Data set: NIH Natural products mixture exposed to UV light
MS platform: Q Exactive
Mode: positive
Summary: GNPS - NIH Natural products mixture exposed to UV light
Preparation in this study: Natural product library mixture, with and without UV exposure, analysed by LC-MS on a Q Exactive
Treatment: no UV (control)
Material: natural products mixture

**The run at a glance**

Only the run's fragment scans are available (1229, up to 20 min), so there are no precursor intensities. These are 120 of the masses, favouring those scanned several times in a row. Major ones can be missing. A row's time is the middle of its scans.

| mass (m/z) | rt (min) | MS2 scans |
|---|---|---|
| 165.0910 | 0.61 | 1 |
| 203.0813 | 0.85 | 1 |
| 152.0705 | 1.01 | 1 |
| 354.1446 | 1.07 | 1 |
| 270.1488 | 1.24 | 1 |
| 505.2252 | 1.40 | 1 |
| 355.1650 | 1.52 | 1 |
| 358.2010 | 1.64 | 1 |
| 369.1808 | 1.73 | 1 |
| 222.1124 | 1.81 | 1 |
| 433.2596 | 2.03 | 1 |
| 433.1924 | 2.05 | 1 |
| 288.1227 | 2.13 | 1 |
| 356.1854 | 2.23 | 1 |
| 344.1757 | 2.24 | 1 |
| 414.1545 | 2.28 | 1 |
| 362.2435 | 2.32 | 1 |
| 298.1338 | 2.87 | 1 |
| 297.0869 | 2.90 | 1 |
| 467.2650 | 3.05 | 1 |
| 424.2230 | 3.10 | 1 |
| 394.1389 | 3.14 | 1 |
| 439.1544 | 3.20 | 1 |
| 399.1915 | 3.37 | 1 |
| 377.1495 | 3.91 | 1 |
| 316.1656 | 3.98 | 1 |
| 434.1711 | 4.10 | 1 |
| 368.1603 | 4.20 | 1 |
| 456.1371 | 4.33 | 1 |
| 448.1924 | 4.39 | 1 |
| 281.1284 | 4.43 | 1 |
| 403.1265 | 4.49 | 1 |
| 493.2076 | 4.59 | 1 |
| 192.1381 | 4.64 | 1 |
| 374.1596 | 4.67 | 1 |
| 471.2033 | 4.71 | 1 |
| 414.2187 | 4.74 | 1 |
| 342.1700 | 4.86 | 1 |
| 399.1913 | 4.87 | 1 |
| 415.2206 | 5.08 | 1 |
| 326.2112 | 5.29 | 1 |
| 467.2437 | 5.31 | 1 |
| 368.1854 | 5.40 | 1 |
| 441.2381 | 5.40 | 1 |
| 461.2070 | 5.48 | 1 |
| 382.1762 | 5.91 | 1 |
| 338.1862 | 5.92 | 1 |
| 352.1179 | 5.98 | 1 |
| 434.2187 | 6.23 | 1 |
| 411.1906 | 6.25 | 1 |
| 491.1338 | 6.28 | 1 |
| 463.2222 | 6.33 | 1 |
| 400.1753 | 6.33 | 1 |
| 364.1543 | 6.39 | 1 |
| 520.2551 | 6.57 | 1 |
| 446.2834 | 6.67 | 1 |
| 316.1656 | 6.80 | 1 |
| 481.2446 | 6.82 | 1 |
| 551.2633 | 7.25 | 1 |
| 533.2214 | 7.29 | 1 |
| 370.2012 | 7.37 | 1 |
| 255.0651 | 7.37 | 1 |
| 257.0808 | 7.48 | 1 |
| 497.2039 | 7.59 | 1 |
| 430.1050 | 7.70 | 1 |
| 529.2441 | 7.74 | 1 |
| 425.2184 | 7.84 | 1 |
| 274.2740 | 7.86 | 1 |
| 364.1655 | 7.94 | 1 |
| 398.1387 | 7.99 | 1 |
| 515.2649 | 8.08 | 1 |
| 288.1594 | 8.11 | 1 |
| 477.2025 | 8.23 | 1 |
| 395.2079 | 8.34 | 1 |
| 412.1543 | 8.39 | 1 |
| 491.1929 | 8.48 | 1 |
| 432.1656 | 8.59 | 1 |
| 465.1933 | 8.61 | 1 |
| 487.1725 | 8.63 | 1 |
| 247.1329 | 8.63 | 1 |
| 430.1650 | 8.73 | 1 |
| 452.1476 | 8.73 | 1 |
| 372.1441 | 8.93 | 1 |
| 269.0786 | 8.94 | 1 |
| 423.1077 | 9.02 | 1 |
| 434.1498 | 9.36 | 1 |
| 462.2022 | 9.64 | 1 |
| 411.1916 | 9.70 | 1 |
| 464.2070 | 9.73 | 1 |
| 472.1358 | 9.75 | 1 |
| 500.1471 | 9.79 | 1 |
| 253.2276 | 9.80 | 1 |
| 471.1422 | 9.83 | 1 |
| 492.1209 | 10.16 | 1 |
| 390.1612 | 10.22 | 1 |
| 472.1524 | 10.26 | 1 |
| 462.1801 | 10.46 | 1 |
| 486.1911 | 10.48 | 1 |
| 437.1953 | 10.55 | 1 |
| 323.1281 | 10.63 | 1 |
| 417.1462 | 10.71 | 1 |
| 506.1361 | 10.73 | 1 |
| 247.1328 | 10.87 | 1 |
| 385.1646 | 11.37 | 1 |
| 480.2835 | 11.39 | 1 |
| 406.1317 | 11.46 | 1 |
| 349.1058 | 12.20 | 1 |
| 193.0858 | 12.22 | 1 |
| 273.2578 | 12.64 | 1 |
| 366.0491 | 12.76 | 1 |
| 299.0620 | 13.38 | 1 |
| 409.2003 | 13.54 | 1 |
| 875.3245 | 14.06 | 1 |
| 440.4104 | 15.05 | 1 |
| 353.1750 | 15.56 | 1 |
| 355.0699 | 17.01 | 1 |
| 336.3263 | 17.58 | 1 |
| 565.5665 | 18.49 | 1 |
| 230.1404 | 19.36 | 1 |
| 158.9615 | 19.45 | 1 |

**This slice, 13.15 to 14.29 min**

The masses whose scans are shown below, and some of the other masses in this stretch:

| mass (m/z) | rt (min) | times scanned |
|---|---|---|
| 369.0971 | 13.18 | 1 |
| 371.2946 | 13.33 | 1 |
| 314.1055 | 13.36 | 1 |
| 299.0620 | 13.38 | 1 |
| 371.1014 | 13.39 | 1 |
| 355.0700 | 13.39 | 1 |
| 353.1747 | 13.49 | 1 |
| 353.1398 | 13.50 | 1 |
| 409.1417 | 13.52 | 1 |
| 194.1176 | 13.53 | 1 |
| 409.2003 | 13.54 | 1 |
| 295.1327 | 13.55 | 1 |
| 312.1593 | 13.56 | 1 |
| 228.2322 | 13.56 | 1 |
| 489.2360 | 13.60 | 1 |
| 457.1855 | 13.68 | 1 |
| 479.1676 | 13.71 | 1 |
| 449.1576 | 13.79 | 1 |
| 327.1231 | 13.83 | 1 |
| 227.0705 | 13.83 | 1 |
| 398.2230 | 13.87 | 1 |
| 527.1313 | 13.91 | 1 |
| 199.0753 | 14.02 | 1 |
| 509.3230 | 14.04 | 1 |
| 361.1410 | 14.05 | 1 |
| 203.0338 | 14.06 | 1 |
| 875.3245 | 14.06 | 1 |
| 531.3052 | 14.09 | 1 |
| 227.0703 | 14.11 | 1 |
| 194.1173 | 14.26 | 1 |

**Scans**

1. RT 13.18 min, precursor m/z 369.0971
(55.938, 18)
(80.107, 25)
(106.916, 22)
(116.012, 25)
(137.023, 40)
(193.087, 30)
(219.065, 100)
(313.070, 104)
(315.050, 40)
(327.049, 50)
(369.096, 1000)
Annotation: Ion formula probably C20H17O7+.
Chance of each structure for C20H16O7 [M+H]+: 0.22 CCC1C=Cc2c(cc(O)c3c(=O)c(O)c(-c4ccc(O)c(O)c4)oc23)O1; 0.07 velloquercetin, C=C(C)C1Cc2c(cc3oc(-c4ccc(O)c(O)c4)c(O)c(=O)c3c2O)O1; 0.71 none of these
Peak assignments: 137.023 = C7H5O3+; 219.065 = C12H11O4+ (loss of C8H6O3); 313.070 = C17H13O6+ (loss of C3H4O); 315.050 = C16H11O7+ (loss of C4H6); 369.096 = C20H17O7+ (precursor)

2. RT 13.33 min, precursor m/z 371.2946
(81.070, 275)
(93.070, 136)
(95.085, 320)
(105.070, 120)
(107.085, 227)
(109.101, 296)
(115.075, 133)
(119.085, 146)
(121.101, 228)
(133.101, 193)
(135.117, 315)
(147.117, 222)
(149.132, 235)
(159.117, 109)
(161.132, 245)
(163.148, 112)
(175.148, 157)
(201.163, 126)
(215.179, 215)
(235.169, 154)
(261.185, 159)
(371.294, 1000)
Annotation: [M+H-2H2O]+ of C25H42O4; probably Methyl Deoxycholate, COC(=O)CCC(C)C1CCC2C3CCC4CC(O)CCC4(C)C3CC(O)C12C or a near isomer. Likely class: Steroids and steroid derivatives.
Chance of each structure: 0.48 Methyl Deoxycholate, COC(=O)CCC(C)C1CCC2C3CCC4CC(O)CCC4(C)C3CC(O)C12C as [M+H-2H2O]+; 0.06 COC(=O)CCC(C)C1CCC2C3C(O)CC4CC(O)CCC4(C)C3CCC12C as [M+H-2H2O]+; 0.05 COC(=O)CCC(C)C1CCC2C3CCC4C=CCCC4(C)C3CC(O)C12C as [M+H-H2O]+; 0.05 COC(=O)CCC(C)C1CCC2C3CCC4CC(O)CCC4(C)C3C(O)CC12C as [M+H-2H2O]+; 0.03 CC(CCC(=O)O)C1(C)CCC2C3C(O)CC4CC(O)CCC4(C)C3CCC21C as [M+H-2H2O]+; 0.33 none of these
Peak assignments: 81.070 = C6H9+; 93.070 = C7H9+; 95.085 = C7H11+; 105.070 = C8H9+; 107.085 = C8H11+; 109.101 = C8H13+; 115.075 = C6H11O2+; 119.085 = C9H11+; 121.101 = C9H13+; 133.101 = C10H13+; 135.117 = C10H15+; 147.117 = C11H15+; 149.132 = C11H17+; 159.117 = C12H15+; 161.132 = C12H17+; 163.148 = C12H19+; 175.148 = C13H19+ (loss of C12H20O2); 201.163 = C15H21+ (loss of C10H18O2); 215.179 = C16H23+ (loss of C9H16O2); 235.169 = C15H23O2+ (loss of C10H16); 261.185 = C17H25O2+ (loss of C8H14); 371.294 = C25H39O2+ (precursor)

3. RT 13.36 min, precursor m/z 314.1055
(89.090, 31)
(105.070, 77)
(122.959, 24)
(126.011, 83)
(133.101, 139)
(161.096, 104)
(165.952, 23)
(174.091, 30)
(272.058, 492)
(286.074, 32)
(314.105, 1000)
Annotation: C17H17ClN3O+; most likely C17H16ClN3O as [M+H]+. No structure assigned.
Chance of each structure for C17H16ClN3O [M+H]+: 0.22 C=C(C)Cc1cc(C)cc(-n2nc3ccc(Cl)cc3n2)c1O; 0.78 none of these
Peak assignments: 105.070 = C8H9+; 126.011 = C6H5ClN+ (loss of C11H12N2O); 133.101 = C10H13+ (loss of C7H4ClN3O); 161.096 = C11H13O+ (loss of C6H4ClN3); 174.091 = C11H12NO+ (loss of C6H5ClN2); 272.058 = C14H11ClN3O+ (loss of C3H6); 286.074 = C15H13ClN3O+ (loss of C2H4); 314.105 = C17H17ClN3O+ (precursor)

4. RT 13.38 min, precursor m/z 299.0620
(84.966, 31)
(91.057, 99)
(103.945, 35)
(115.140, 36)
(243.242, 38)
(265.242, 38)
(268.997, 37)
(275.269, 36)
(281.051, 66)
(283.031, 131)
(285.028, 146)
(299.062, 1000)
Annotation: Likely metal adduct ion.

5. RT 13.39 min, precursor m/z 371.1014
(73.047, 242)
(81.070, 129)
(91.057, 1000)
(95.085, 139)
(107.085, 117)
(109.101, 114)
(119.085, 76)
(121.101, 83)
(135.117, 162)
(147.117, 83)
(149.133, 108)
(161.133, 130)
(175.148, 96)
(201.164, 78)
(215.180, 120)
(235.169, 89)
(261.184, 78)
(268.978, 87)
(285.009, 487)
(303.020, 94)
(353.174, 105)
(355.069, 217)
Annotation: Fragments with one fitting formula: 161.133 C12H17+, 149.133 C11H17+, 147.117 C11H15+, 135.117 C10H15+, 121.101 C9H13+, 119.085 C9H11+, 109.101 C8H13+, 107.085 C8H11+, 95.085 C7H11+, 81.070 C6H9+.

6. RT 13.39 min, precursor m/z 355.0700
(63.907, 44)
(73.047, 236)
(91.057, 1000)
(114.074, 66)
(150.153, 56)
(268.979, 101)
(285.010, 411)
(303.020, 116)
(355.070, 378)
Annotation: Likely siloxane background ion.

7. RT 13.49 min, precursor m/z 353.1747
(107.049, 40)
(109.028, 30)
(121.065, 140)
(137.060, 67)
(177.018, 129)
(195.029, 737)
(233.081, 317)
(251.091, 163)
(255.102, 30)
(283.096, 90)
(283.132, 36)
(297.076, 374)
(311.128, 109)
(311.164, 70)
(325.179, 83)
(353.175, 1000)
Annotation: Losses from the precursor: CO to 325.179, C3H6 to 311.128. Fragments with one fitting formula: 137.060 C8H9O2+, 121.065 C8H9O+, 107.049 C7H7O+.

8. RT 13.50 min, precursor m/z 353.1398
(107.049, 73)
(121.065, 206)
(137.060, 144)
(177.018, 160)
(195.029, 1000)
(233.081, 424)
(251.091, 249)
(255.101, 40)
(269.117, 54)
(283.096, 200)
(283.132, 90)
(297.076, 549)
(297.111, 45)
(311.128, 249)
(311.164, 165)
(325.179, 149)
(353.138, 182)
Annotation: Composition C21H21O5+; not identified further.
Peak assignments: 107.049 = C7H7O+; 121.065 = C8H9O+; 137.060 = C8H9O2+; 177.018 = C9H5O4+ (loss of C12H16O); 195.029 = C9H7O5+ (loss of C12H14); 233.081 = C13H13O4+ (loss of C8H8O); 251.091 = C13H15O5+ (loss of C8H6); 255.101 = C16H15O3+ (loss of C5H6O2); 269.117 = C17H17O3+ (loss of C4H4O2); 283.096 = C17H15O4+ (loss of C4H6O); 283.132 = C18H19O3+ (loss of C3H2O2); 297.076 = C17H13O5+ (loss of C4H8); 297.111 = C18H17O4+ (loss of C3H4O); 311.128 = C19H19O4+ (loss of C2H2O); 353.138 = C21H21O5+ (precursor)

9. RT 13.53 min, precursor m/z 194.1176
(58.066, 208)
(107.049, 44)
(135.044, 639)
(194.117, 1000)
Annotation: Tentatively (4-carboxyphenyl)methyl-trimethylazanium, C[N+](C)(C)Cc1ccc(C(=O)O)cc1 or a related isomer (C11H16NO2, [M]+).
Chance of each structure for C11H16NO2 [M]+: 0.35 (4-carboxyphenyl)methyl-trimethylazanium, C[N+](C)(C)Cc1ccc(C(=O)O)cc1; 0.06 (3-carboxyphenyl)methyl-trimethylazanium, C[N+](C)(C)Cc1cccc(C(=O)O)c1; 0.59 none of these
Peak assignments: 58.066 = C3H8N+ (loss of C8H8O2); 107.049 = C7H7O+ (loss of C4H9NO); 135.044 = C8H7O2+ (loss of C3H9N); 194.117 = C11H16NO2+ (precursor)

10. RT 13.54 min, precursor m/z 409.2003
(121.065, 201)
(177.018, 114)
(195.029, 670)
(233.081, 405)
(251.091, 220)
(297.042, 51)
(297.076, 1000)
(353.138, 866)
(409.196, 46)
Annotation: Likely 6,8-Diprenylnaringenin, CC(C)=CCc1c(O)c(CC=C(C)C)c2c(c1O)C(=O)CC(c1ccc(O)cc1)O2 (C25H28O5, [M+H]+). Likely class: Flavonoids.
Chance of each structure for C25H28O5 [M+H]+: 0.72 6,8-Diprenylnaringenin, CC(C)=CCc1c(O)c(CC=C(C)C)c2c(c1O)C(=O)CC(c1ccc(O)cc1)O2; 0.06 CC(C)=CCc1c(O)c(CC=C(C)C)c2c(c1O)C(=O)C(c1ccc(O)cc1)CO2; 0.22 none of these
Peak assignments: 121.065 = C8H9O+; 177.018 = C9H5O4+; 195.029 = C9H7O5+; 233.081 = C13H13O4+ (loss of C12H16O); 251.091 = C13H15O5+ (loss of C12H14); 297.076 = C17H13O5+ (loss of C8H16); 353.138 = C21H21O5+ (loss of C4H8)

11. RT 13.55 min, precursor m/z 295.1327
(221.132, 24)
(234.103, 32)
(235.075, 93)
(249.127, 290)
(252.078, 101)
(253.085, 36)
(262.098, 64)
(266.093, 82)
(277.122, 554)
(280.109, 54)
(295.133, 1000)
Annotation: C19H19O3+; most likely C19H18O3 as [M+H]+. No structure assigned. Likely class: Prenol lipids.
Chance of each structure for C19H18O3 [M+H]+: 0.12 Cc1coc2c1C(O)C(=O)c1c-2ccc2c1C=CCC2(C)C (in silico); 0.88 none of these
Peak assignments: 221.132 = C17H17+ (loss of C2H2O3); 235.075 = C16H11O2+ (loss of C3H8O); 249.127 = C18H17O+ (loss of CH2O2); 252.078 = C16H12O3+•; 253.085 = C16H13O3+ (loss of C3H6); 262.098 = C18H14O2+•; 266.093 = C17H14O3+•; 277.122 = C19H17O2+ (loss of H2O); 295.133 = C19H19O3+ (precursor)

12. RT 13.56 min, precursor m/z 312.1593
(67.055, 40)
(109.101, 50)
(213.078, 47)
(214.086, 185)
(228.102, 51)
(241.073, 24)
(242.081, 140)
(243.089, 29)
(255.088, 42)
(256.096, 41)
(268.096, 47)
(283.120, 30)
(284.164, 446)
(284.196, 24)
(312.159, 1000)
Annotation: Composition C19H22NO3+; not identified further.
Peak assignments: 67.055 = C5H7+; 109.101 = C8H13+; 213.078 = C13H11NO2+•; 214.086 = C13H12NO2+ (loss of C6H10O); 228.102 = C14H14NO2+ (loss of C5H8O); 242.081 = C14H12NO3+ (loss of C5H10); 256.096 = C15H14NO3+ (loss of C4H8); 268.096 = C16H14NO3+ (loss of C3H8); 284.164 = C18H22NO2+ (loss of CO); 312.159 = C19H22NO3+ (precursor)

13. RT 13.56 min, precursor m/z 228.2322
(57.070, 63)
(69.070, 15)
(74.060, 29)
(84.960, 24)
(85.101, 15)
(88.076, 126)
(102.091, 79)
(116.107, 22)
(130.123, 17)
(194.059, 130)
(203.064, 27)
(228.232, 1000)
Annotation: Composition C14H30NO+; not identified further. Likely class: Fatty Acyls.
Peak assignments: 57.070 = C4H9+ (loss of C10H21NO); 69.070 = C5H9+ (loss of C9H21NO); 74.060 = C3H8NO+ (loss of C11H22); 85.101 = C6H13+ (loss of C8H17NO); 88.076 = C4H10NO+ (loss of C10H20); 102.091 = C5H12NO+ (loss of C9H18); 116.107 = C6H14NO+ (loss of C8H16); 130.123 = C7H16NO+ (loss of C7H14); 228.232 = C14H30NO+ (precursor)

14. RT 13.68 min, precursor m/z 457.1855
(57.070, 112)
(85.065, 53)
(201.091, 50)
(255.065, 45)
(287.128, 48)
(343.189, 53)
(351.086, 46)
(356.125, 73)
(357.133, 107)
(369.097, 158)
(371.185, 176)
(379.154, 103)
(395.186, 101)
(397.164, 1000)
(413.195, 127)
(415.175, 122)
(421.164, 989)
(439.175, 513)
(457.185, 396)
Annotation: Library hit: Lobaric Acid; C25H28O8; [M+H]+; CCCCCc1c2c(cc(O)c1C(=O)O)OC(=O)c1c(cc(OC)cc1C(=O)CCCC)O2. Belongs to Phenylpropanoids and polyketides > Depsides and depsidones.
Peak assignments: 57.070 = C4H9+; 85.065 = C5H9O+; 201.091 = C13H13O2+; 255.065 = C15H11O4+; 287.128 = C17H19O4+ (loss of C8H10O4); 357.133 = C20H21O6+ (loss of C5H8O2); 369.097 = C20H17O7+ (loss of C5H12O); 371.185 = C22H27O5+ (loss of C3H2O3); 379.154 = C23H23O5+ (loss of C2H6O3); 395.186 = C24H27O5+ (loss of CH2O3); 397.164 = C23H25O6+ (loss of C2H4O2); 413.195 = C24H29O6+ (loss of CO2); 421.164 = C25H25O6+ (loss of 2 H2O); 439.175 = C25H27O7+ (loss of H2O); 457.185 = C25H29O8+ (precursor)

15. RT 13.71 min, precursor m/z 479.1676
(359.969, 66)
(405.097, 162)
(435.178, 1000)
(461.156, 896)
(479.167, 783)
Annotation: Appears at about the same time as scan 14, and together they fit one molecule, C25H28O8, as [M+H]+ there and [M+Na]+ here. [M+Na]+ of C25H28O8; probably Lobaric Acid, CCCCCc1c2c(cc(O)c1C(=O)O)OC(=O)c1c(cc(OC)cc1C(=O)CCCC)O2 or a near isomer.
Chance of each structure for C25H28O8 [M+Na]+: 0.44 Lobaric Acid, CCCCCc1c2c(cc(O)c1C(=O)O)OC(=O)c1c(cc(OC)cc1C(=O)CCCC)O2; 0.10 CCCCCc1c2c(cc(O)c1C(=O)O)OC(=O)c1c(CC(=O)CCC)cc(OC)cc1O2; 0.46 none of these
Peak assignments: 435.178 = C24H28NaO6+ (loss of CO2); 461.156 = C25H26NaO7+ (loss of H2O); 479.167 = C25H28NaO8+ (precursor)

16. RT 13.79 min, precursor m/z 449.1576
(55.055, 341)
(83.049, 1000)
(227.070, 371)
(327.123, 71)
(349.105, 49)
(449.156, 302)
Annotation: C24H26NaO7+; most likely C24H26O7 as [M+Na]+. No structure assigned. Likely class: Coumarins and derivatives.
Chance of each structure for C24H26O7 [M+Na]+: 0.17 CC=C(C)C(=O)OC1c2c(ccc3ccc(=O)oc23)OC(C)(C)C1OC(=O)C(C)=CC; 0.13 CC(C)=CC(=O)OC1c2c(ccc3ccc(=O)oc23)OC(C)(C)C1OC(=O)C=C(C)C; 0.10 Calipteryxin, CC=C(C)C(=O)OC1C(OC(=O)C=C(C)C)c2c(ccc3ccc(=O)oc23)OC1(C)C; 0.04 Decursidin, CC(C)=CC(=O)OC1c2cc3ccc(=O)oc3cc2OC(C)(C)C1OC(=O)C=C(C)C; 0.04 CCC=CC(=O)OC1c2c(ccc3ccc(=O)oc23)OC(C)(C)C1OC(=O)C=CCC; 0.52 none of these
Peak assignments: 55.055 = C4H7+; 83.049 = C5H7O+; 227.070 = C14H11O3+; 327.123 = C19H19O5+ (loss of C5H7NaO2); 349.105 = C19H18NaO5+ (loss of C5H8O2); 449.156 = C24H26NaO7+ (precursor)

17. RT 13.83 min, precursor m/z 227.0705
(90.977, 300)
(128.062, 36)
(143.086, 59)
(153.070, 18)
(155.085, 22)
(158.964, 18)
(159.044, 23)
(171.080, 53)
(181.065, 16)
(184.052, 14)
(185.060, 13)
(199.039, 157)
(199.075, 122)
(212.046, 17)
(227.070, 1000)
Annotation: Composition C14H11O3+; not identified further.
Chance of each structure: 0.08 8-(2-hydroxypropan-2-yl)furo[2,3-h]chromen-2-one, CC(C)(O)c1cc2c(ccc3ccc(=O)oc32)o1 as [M+H-H2O]+; 0.04 9-prop-2-enylfuro[3,2-g]chromen-7-one, C=CCc1c2occc2cc2ccc(=O)oc12 as [M+H]+; 0.03 Oroselone, C=C(C)c1cc2c(ccc3ccc(=O)oc32)o1 as [M+H]+; 0.85 none of these
Peak assignments: 128.062 = C10H8+•; 143.086 = C11H11+ (loss of C3O3); 153.070 = C12H9+ (loss of C2H2O3); 155.085 = C12H11+ (loss of C2O3); 159.044 = C10H7O2+ (loss of C4H4O); 171.080 = C12H11O+ (loss of C2O2); 181.065 = C13H9O+ (loss of CH2O2); 185.060 = C12H9O2+ (loss of C2H2O); 199.039 = C12H7O3+ (loss of C2H4); 199.075 = C13H11O2+ (loss of CO); 227.070 = C14H11O3+ (precursor)

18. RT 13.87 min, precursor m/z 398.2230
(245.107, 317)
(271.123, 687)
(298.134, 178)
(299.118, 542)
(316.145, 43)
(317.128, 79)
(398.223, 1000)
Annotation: C26H28N3O+; most likely C26H27N3O as [M+H]+. No structure assigned.
Chance of each structure for C26H27N3O [M+H]+: 0.16 O=C(NC1CCCCC1)c1cc2c([nH]c3ccccc32)c(CCc2ccccc2)n1; 0.84 none of these
Peak assignments: 245.107 = C17H13N2+ (loss of C9H15NO); 271.123 = C19H15N2+ (loss of C7H13NO); 298.134 = C20H16N3+ (loss of C6H12O); 299.118 = C20H15N2O+ (loss of C6H13N); 316.145 = C20H18N3O+ (loss of C6H10); 398.223 = C26H28N3O+ (precursor)

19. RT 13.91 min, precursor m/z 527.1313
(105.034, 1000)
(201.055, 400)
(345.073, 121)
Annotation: Ranked ion formulas (unconfirmed): C28H24NaO9+ 0.47; C23H28O12P+ 0.42; C25H28KO10+ 0.09.

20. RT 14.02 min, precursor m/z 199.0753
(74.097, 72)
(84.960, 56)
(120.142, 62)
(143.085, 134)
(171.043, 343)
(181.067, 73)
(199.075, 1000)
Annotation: C13H11O2+; most likely C13H10O2 as [M+H]+. No structure assigned.
Chance of each structure for C13H10O2 [M+H]+: 0.17 3H-benzo[f]chromen-8-ol, Oc1ccc2c3c(ccc2c1)OCC=C3; 0.11 7,8-dihydrobenzo[h]chromen-2-one, O=c1ccc2ccc3c(c2o1)C=CCC3; 0.06 3-ethyl-2-hydroxycyclopropa[a]naphthalen-1-one, CCc1c(O)c2c(=O)c2c2ccccc12; 0.66 none of these
Peak assignments: 143.085 = C11H11+ (loss of C2O2); 171.043 = C11H7O2+ (loss of C2H4); 199.075 = C13H11O2+ (precursor)

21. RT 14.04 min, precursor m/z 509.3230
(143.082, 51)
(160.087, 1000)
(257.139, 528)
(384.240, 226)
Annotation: Fragments with one fitting formula: 160.087 C9H10N3+, 143.082 C6H11N2O2+. Ranked ion formulas (unconfirmed): C28H41N6O3+ 0.11.

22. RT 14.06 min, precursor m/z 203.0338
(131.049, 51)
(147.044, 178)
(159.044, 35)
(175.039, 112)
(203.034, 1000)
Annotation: C11H7O4+; most likely C11H6O4 as [M+H]+. No structure assigned. Likely class: Coumarins and derivatives.
Chance of each structure for C11H6O4 [M+H]+: 0.10 Bergaptol, O=c1ccc2c(O)c3ccoc3cc2o1; 0.09 Isobergaptol, O=c1ccc2c(O)cc3occc3c2o1; 0.07 O=c1ccc2cc3c(cc2o1)OC1OC31; 0.03 Heratomol, O=c1ccc2cc(O)c3occc3c2o1; 0.71 none of these
Peak assignments: 131.049 = C9H7O+ (loss of C2O3); 147.044 = C9H7O2+ (loss of C2O2); 159.044 = C10H7O2+ (loss of CO2); 175.039 = C10H7O3+ (loss of CO); 203.034 = C11H7O4+ (precursor)

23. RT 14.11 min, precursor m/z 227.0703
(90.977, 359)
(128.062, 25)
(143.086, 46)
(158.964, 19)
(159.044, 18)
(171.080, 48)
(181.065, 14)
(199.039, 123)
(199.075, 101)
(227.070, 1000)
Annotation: Composition C14H11O3+; not identified further.

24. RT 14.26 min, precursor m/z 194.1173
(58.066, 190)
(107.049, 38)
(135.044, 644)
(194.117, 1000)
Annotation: Tentatively (4-carboxyphenyl)methyl-trimethylazanium, C[N+](C)(C)Cc1ccc(C(=O)O)cc1 or a related isomer (C11H16NO2, [M]+).
Chance of each structure for C11H16NO2 [M]+: 0.35 (4-carboxyphenyl)methyl-trimethylazanium, C[N+](C)(C)Cc1ccc(C(=O)O)cc1; 0.06 (3-carboxyphenyl)methyl-trimethylazanium, C[N+](C)(C)Cc1cccc(C(=O)O)c1; 0.59 none of these
Peak assignments: 58.066 = C3H8N+ (loss of C8H8O2); 107.049 = C7H7O+ (loss of C4H9NO); 135.044 = C8H7O2+ (loss of C3H9N); 194.117 = C11H16NO2+ (precursor)

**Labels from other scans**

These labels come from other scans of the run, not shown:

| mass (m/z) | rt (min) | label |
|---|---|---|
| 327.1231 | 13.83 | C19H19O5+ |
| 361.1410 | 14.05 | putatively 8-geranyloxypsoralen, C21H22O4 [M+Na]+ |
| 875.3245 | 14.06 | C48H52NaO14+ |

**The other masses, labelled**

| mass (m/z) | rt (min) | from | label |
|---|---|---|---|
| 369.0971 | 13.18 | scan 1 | tentatively C20H17O7+ |
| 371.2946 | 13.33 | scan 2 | likely Methyl Deoxycholate or an isomer, C25H42O4 [M+H-2H2O]+ |
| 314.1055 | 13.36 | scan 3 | probably C17H16ClN3O [M+H]+ |
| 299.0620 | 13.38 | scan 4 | probably a metal adduct ion |
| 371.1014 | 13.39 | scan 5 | unassigned |
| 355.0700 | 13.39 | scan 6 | probably a siloxane background ion |
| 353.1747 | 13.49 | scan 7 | unassigned |
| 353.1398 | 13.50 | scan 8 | C21H21O5+ |
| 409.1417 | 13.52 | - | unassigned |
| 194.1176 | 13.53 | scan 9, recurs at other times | tentatively (4-carboxyphenyl)methyl-trimethylazanium or an isomer, C11H16NO2 [M]+, usually a lab contaminant (perhaps background, or a peak's tail) |
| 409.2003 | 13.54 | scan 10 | likely 6,8-Diprenylnaringenin, C25H28O5 [M+H]+ |
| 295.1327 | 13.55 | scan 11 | probably C19H18O3 [M+H]+ |
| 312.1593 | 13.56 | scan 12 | C19H22NO3+ |
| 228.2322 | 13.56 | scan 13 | C14H30NO+ |
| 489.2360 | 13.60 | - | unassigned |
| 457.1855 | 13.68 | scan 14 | putatively Lobaric Acid, C25H28O8 [M+H]+ |
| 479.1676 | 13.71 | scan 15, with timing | probably [M+Na]+ of the molecule that gives 457.1855 (putatively Lobaric Acid) |
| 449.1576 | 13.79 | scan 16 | probably C24H26O7 [M+Na]+ |
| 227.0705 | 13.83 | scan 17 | C14H11O3+ |
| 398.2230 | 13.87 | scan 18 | probably C26H27N3O [M+H]+ |
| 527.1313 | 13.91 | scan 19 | unassigned |
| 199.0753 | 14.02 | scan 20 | probably C13H10O2 [M+H]+ |
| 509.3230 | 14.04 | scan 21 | unassigned |
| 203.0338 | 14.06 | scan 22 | probably C11H6O4 [M+H]+ |
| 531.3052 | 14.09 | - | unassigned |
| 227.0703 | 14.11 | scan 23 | probably C14H11O3+ |
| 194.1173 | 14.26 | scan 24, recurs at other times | tentatively (4-carboxyphenyl)methyl-trimethylazanium or an isomer, C11H16NO2 [M]+, usually a lab contaminant (perhaps background, or a peak's tail) |

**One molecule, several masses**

- At 13.68 min, 2 masses probably come from one molecule, putatively Lobaric Acid (C25H28O8): 457.1855 [M+H]+ and 479.1676 [M+Na]+.